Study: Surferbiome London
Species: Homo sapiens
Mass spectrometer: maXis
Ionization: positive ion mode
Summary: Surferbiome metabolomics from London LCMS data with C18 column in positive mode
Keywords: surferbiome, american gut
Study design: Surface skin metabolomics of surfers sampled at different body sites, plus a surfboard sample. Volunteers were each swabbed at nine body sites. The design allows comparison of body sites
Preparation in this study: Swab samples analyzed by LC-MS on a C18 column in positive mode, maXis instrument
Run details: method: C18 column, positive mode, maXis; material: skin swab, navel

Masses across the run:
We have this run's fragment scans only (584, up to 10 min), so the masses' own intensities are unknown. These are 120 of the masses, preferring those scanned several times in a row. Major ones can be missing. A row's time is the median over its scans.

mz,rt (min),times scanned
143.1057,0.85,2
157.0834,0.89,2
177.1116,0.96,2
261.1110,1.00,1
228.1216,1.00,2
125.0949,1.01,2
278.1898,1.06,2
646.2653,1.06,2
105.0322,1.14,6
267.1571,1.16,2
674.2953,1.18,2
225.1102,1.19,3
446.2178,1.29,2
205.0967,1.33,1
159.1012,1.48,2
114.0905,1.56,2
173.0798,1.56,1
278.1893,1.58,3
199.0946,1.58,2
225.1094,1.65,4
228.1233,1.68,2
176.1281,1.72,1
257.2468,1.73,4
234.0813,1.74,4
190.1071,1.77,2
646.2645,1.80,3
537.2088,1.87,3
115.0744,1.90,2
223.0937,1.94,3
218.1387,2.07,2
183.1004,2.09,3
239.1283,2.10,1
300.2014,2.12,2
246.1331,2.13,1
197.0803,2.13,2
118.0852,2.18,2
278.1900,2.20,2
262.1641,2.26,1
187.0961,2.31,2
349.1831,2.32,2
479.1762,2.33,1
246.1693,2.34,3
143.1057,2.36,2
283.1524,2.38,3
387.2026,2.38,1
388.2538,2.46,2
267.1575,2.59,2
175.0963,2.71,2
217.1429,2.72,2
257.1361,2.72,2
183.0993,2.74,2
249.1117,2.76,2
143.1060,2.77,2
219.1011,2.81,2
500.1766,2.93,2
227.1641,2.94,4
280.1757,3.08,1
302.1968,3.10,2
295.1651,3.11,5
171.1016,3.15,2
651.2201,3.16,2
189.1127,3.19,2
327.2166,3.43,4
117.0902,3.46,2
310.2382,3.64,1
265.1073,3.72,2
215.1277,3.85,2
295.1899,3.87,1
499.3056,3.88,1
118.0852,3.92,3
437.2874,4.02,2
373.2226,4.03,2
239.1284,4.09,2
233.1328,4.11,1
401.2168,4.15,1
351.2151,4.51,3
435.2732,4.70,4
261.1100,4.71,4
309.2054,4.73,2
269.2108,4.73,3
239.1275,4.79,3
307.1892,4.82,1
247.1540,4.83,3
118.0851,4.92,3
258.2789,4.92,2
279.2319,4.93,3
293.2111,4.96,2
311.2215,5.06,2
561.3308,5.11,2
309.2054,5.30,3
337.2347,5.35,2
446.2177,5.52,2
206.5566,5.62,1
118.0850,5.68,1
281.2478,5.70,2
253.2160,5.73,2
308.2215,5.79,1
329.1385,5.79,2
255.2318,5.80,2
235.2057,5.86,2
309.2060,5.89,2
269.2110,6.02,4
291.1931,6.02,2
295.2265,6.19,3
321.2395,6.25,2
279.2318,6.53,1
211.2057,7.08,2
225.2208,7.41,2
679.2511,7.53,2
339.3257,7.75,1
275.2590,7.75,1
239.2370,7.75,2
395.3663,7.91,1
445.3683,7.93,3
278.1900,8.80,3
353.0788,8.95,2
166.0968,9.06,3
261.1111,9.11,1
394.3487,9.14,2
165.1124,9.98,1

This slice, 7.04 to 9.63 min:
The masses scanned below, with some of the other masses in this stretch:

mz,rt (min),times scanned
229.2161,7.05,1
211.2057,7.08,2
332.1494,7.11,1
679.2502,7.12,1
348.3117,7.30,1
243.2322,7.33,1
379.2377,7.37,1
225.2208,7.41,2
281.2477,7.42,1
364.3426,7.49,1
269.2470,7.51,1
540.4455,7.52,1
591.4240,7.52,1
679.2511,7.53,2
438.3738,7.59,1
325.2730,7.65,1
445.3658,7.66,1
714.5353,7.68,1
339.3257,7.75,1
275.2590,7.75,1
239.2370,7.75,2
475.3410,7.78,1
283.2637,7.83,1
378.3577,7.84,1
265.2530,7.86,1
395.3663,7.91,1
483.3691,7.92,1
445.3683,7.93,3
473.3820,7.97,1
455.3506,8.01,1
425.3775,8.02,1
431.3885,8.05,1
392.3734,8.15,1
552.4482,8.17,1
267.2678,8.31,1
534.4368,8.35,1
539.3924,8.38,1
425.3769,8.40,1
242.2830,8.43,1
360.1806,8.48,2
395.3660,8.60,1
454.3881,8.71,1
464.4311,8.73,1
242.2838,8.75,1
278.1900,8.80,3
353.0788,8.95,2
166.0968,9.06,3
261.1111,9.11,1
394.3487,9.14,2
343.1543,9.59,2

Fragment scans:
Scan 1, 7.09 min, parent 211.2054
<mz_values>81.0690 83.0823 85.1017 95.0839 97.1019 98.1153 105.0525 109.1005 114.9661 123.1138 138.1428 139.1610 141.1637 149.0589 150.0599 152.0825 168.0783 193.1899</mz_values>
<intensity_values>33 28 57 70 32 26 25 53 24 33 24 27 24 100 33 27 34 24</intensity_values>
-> Ion formula probably C14H27O+. Some main peaks are unassigned, so the spectrum may be mixed.

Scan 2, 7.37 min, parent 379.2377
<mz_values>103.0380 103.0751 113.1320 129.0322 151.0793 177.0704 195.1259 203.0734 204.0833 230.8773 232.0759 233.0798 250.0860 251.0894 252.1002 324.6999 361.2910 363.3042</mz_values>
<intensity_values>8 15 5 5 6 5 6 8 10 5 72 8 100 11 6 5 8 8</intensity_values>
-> Tentatively Octocrylene, CCCCC(CC)COC(=O)C(C#N)=C(c1ccccc1)c1ccccc1 (C24H27NO2, [M+NH4]+). Confidence 0.57.
Peak assignments:
  252.1002: C16H14NO2+ (loss of C8H17N)
  250.0860: C16H12NO2+ (loss of C8H19N)
  129.0322: C9H5O+
  113.1320: C8H17+
  103.0751: C5H11O2+
Candidates for C24H27NO2 [M+NH4]+, with the chance of each:
  Octocrylene, CCCCC(CC)COC(=O)C(C#N)=C(c1ccccc1)c1ccccc1 (57%)
  other (43%)

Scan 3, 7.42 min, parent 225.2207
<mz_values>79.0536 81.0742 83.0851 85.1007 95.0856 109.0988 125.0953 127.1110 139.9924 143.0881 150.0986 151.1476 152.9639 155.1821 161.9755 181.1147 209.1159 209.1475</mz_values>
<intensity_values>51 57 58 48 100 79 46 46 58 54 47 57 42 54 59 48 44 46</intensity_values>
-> The ion is C15H29O+. A better scan would help confirm this. Some main peaks are unassigned, so the spectrum may be mixed.

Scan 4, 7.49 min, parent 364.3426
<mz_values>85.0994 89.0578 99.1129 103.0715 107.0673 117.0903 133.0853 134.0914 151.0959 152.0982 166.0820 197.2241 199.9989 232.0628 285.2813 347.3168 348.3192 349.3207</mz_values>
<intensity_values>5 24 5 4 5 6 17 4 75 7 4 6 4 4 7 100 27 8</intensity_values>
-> Ion formula probably C20H46NO4+. Another ion of the same compound would help confirm this.

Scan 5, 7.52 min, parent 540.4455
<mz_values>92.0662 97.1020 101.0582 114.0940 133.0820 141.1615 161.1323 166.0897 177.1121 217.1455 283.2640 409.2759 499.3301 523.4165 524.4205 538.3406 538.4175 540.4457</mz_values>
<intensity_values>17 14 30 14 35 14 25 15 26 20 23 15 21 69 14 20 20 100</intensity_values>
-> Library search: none. Formula: undetermined. Precursor loses NH3 to 523.4165. By mass alone: 161.1323 C12H17+.

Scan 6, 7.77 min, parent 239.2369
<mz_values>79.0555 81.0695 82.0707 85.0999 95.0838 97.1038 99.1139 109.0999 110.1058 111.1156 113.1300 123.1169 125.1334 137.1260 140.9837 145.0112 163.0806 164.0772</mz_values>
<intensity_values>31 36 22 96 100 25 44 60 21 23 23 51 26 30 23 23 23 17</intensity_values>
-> Ion C16H31O+, likely [M+H]+ of C16H30O; structure open. Some main peaks are unassigned, so the spectrum may be mixed.

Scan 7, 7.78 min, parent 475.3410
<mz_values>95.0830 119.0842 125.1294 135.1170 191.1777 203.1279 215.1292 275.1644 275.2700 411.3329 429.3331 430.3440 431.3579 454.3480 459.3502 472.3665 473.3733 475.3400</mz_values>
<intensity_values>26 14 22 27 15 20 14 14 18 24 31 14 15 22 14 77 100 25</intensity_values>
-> Ion formula probably C29H47O5+. Some main peaks are unassigned, so the spectrum may be mixed.

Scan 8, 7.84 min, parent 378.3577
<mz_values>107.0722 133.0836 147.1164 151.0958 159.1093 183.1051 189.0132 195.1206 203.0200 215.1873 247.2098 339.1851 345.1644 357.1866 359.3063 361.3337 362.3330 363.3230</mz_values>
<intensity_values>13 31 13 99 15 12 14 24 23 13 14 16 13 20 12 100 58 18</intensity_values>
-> The ion is C21H48NO4+. A better scan would help confirm this. Some main peaks are unassigned, so the spectrum may be mixed.

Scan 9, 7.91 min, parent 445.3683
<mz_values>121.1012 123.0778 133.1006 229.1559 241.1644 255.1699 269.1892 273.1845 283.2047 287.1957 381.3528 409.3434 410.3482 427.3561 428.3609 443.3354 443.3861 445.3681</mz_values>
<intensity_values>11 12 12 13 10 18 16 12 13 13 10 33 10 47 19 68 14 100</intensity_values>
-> The ion is C29H49O3+.

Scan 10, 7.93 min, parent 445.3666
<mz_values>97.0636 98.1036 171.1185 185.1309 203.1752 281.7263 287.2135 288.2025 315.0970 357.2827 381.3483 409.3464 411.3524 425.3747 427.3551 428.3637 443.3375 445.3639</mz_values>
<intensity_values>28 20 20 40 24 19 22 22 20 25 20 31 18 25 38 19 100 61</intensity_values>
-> Ion formula probably C29H49O3+. A better scan would help confirm this. Some main peaks are unassigned, so the spectrum may be mixed.

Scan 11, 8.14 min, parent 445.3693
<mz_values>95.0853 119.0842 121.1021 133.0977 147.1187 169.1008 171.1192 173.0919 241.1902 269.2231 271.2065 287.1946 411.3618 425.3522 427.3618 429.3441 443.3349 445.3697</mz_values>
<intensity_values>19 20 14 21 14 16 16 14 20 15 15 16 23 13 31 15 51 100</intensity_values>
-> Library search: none. Formula: undetermined. By mass alone: 169.1008 C13H13+, 119.0842 C9H11+, 95.0853 C7H11+.

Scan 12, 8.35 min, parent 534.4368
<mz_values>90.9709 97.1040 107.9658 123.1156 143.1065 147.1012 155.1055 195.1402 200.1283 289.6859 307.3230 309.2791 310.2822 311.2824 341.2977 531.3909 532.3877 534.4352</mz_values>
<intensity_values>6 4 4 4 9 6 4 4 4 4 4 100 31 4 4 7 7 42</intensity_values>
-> The ion is C29H60NO7+. A better scan would help confirm this. Some main peaks are unassigned, so the spectrum may be mixed.

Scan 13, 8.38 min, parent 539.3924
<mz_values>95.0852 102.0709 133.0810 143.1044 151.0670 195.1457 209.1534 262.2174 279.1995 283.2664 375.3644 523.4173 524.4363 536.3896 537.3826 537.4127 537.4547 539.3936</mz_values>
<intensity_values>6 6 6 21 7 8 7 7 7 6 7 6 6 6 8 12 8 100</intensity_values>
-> Ion formula probably C29H56NaO7+. Another ion of the same compound would help confirm this.

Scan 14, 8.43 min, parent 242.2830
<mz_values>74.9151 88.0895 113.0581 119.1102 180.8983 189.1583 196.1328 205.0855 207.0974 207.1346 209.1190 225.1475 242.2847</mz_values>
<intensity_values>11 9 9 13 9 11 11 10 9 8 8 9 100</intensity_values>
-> Ion formula probably C16H36N+. A better scan would help confirm this.

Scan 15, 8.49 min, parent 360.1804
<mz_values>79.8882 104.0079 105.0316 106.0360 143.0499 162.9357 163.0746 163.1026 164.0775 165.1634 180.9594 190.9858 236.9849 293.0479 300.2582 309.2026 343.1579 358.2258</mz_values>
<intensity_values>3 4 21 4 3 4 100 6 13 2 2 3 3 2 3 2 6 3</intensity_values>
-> The ion is C20H26NO5+. A better scan would help confirm this. Confidence 0.97.
Peak assignments:
  163.0746: C10H11O2+ (loss of C10H15NO3)

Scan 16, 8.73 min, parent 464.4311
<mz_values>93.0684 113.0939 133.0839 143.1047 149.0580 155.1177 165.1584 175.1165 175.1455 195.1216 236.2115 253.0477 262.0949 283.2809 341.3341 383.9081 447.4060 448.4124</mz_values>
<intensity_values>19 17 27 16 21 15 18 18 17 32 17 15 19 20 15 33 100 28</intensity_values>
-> Ion formula probably C26H58NO5+. Some main peaks are unassigned, so the spectrum may be mixed.

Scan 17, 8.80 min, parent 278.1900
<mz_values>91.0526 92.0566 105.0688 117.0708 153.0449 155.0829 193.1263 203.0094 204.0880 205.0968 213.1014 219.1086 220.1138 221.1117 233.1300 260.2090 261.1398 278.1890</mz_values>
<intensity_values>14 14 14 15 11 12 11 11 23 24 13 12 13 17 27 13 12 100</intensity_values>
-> Ion formula probably C20H24N+. Some main peaks are unassigned, so the spectrum may be mixed.

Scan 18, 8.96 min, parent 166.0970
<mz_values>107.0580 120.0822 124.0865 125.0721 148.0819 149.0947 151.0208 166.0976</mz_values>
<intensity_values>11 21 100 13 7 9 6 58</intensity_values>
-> Ion formula probably C8H12N3O+. A better scan would help confirm this. Confidence 0.72.
Peak assignments:
  166.0976: precursor
  124.0865: C6H10N3+ (loss of C2H2O)

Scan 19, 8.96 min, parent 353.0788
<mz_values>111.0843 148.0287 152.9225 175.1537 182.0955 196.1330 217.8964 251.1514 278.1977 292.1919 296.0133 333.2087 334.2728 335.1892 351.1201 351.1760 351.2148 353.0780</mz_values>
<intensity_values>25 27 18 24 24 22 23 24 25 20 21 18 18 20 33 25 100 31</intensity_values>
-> Ion formula probably C18H18KO5+. Another ion of the same compound would help confirm this. Some main peaks are unassigned, so the spectrum may be mixed.

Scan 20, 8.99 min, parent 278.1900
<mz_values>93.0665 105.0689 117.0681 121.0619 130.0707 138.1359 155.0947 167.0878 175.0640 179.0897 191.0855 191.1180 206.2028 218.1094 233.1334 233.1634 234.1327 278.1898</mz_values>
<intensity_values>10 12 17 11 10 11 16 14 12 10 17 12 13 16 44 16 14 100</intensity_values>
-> The ion is C20H24N+.

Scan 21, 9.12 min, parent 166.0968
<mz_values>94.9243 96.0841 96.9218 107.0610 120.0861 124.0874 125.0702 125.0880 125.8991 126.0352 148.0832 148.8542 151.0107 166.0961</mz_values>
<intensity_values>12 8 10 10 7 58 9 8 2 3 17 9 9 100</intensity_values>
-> Ion formula probably C8H12N3O+. A better scan would help confirm this.

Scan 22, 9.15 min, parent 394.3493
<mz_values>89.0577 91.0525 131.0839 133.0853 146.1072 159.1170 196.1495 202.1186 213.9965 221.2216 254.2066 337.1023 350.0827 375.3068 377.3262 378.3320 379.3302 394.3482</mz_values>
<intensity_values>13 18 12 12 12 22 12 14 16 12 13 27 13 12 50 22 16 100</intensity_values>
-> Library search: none. Formula: undetermined. By mass alone: 159.1170 C12H15+.

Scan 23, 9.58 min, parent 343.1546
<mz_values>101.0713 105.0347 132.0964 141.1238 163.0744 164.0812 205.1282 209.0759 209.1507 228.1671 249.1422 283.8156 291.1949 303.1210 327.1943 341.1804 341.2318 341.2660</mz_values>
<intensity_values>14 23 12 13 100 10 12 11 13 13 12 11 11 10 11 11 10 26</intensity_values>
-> Likely Di(propylene glycol) dibenzoate, CC(COCC(C)OC(=O)c1ccccc1)OC(=O)c1ccccc1 or a close isomer (C20H22O5, [M+H]+). Some main peaks are unassigned, so the spectrum may be mixed.

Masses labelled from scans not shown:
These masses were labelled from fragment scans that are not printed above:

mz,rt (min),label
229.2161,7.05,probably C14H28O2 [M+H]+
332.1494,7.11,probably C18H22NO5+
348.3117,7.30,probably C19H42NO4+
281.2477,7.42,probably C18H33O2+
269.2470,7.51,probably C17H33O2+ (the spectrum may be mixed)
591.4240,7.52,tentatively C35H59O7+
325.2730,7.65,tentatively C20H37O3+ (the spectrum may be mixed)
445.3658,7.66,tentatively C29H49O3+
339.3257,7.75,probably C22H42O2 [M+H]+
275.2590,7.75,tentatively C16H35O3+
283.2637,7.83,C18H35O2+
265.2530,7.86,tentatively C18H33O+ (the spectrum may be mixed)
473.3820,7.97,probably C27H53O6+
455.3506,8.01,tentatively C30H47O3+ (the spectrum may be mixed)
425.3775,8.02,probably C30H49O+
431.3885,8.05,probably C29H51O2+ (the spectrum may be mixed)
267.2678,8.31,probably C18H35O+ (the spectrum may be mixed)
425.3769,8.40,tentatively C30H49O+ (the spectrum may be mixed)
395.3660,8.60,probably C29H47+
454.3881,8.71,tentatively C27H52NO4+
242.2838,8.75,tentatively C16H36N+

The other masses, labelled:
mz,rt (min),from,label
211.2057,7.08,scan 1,tentatively C14H27O+ (the spectrum may be mixed)
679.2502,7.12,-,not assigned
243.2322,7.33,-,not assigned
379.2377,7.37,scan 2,"tentatively Octocrylene, C24H27NO2 [M+NH4]+, usually a lab contaminant"
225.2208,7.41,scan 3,probably C15H29O+ (the spectrum may be mixed)
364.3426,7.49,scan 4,tentatively C20H46NO4+
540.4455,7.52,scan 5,not assigned
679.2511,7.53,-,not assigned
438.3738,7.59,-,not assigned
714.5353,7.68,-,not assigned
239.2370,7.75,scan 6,probably C16H30O [M+H]+ (the spectrum may be mixed)
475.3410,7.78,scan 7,tentatively C29H47O5+ (the spectrum may be mixed)
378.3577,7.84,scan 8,probably C21H48NO4+ (the spectrum may be mixed)
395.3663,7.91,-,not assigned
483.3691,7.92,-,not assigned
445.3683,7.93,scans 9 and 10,probably C29H49O3+
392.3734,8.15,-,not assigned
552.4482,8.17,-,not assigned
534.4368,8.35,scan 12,probably C29H60NO7+ (the spectrum may be mixed)
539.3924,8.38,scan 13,tentatively C29H56NaO7+
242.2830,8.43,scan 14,tentatively C16H36N+
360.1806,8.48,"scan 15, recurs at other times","probably C20H26NO5+ (perhaps background, or a peak's tail)"
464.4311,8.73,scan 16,tentatively C26H58NO5+ (the spectrum may be mixed)
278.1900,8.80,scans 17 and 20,tentatively C20H24N+ (the spectrum may be mixed)
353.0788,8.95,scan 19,tentatively C18H18KO5+ (the spectrum may be mixed)
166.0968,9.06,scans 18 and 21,tentatively C8H12N3O+
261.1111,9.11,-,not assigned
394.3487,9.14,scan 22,not assigned
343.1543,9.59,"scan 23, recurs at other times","likely Di(propylene glycol) dibenzoate or an isomer, C20H22O5 [M+H]+ (the spectrum may be mixed), usually a lab contaminant (perhaps background, or a peak's tail)"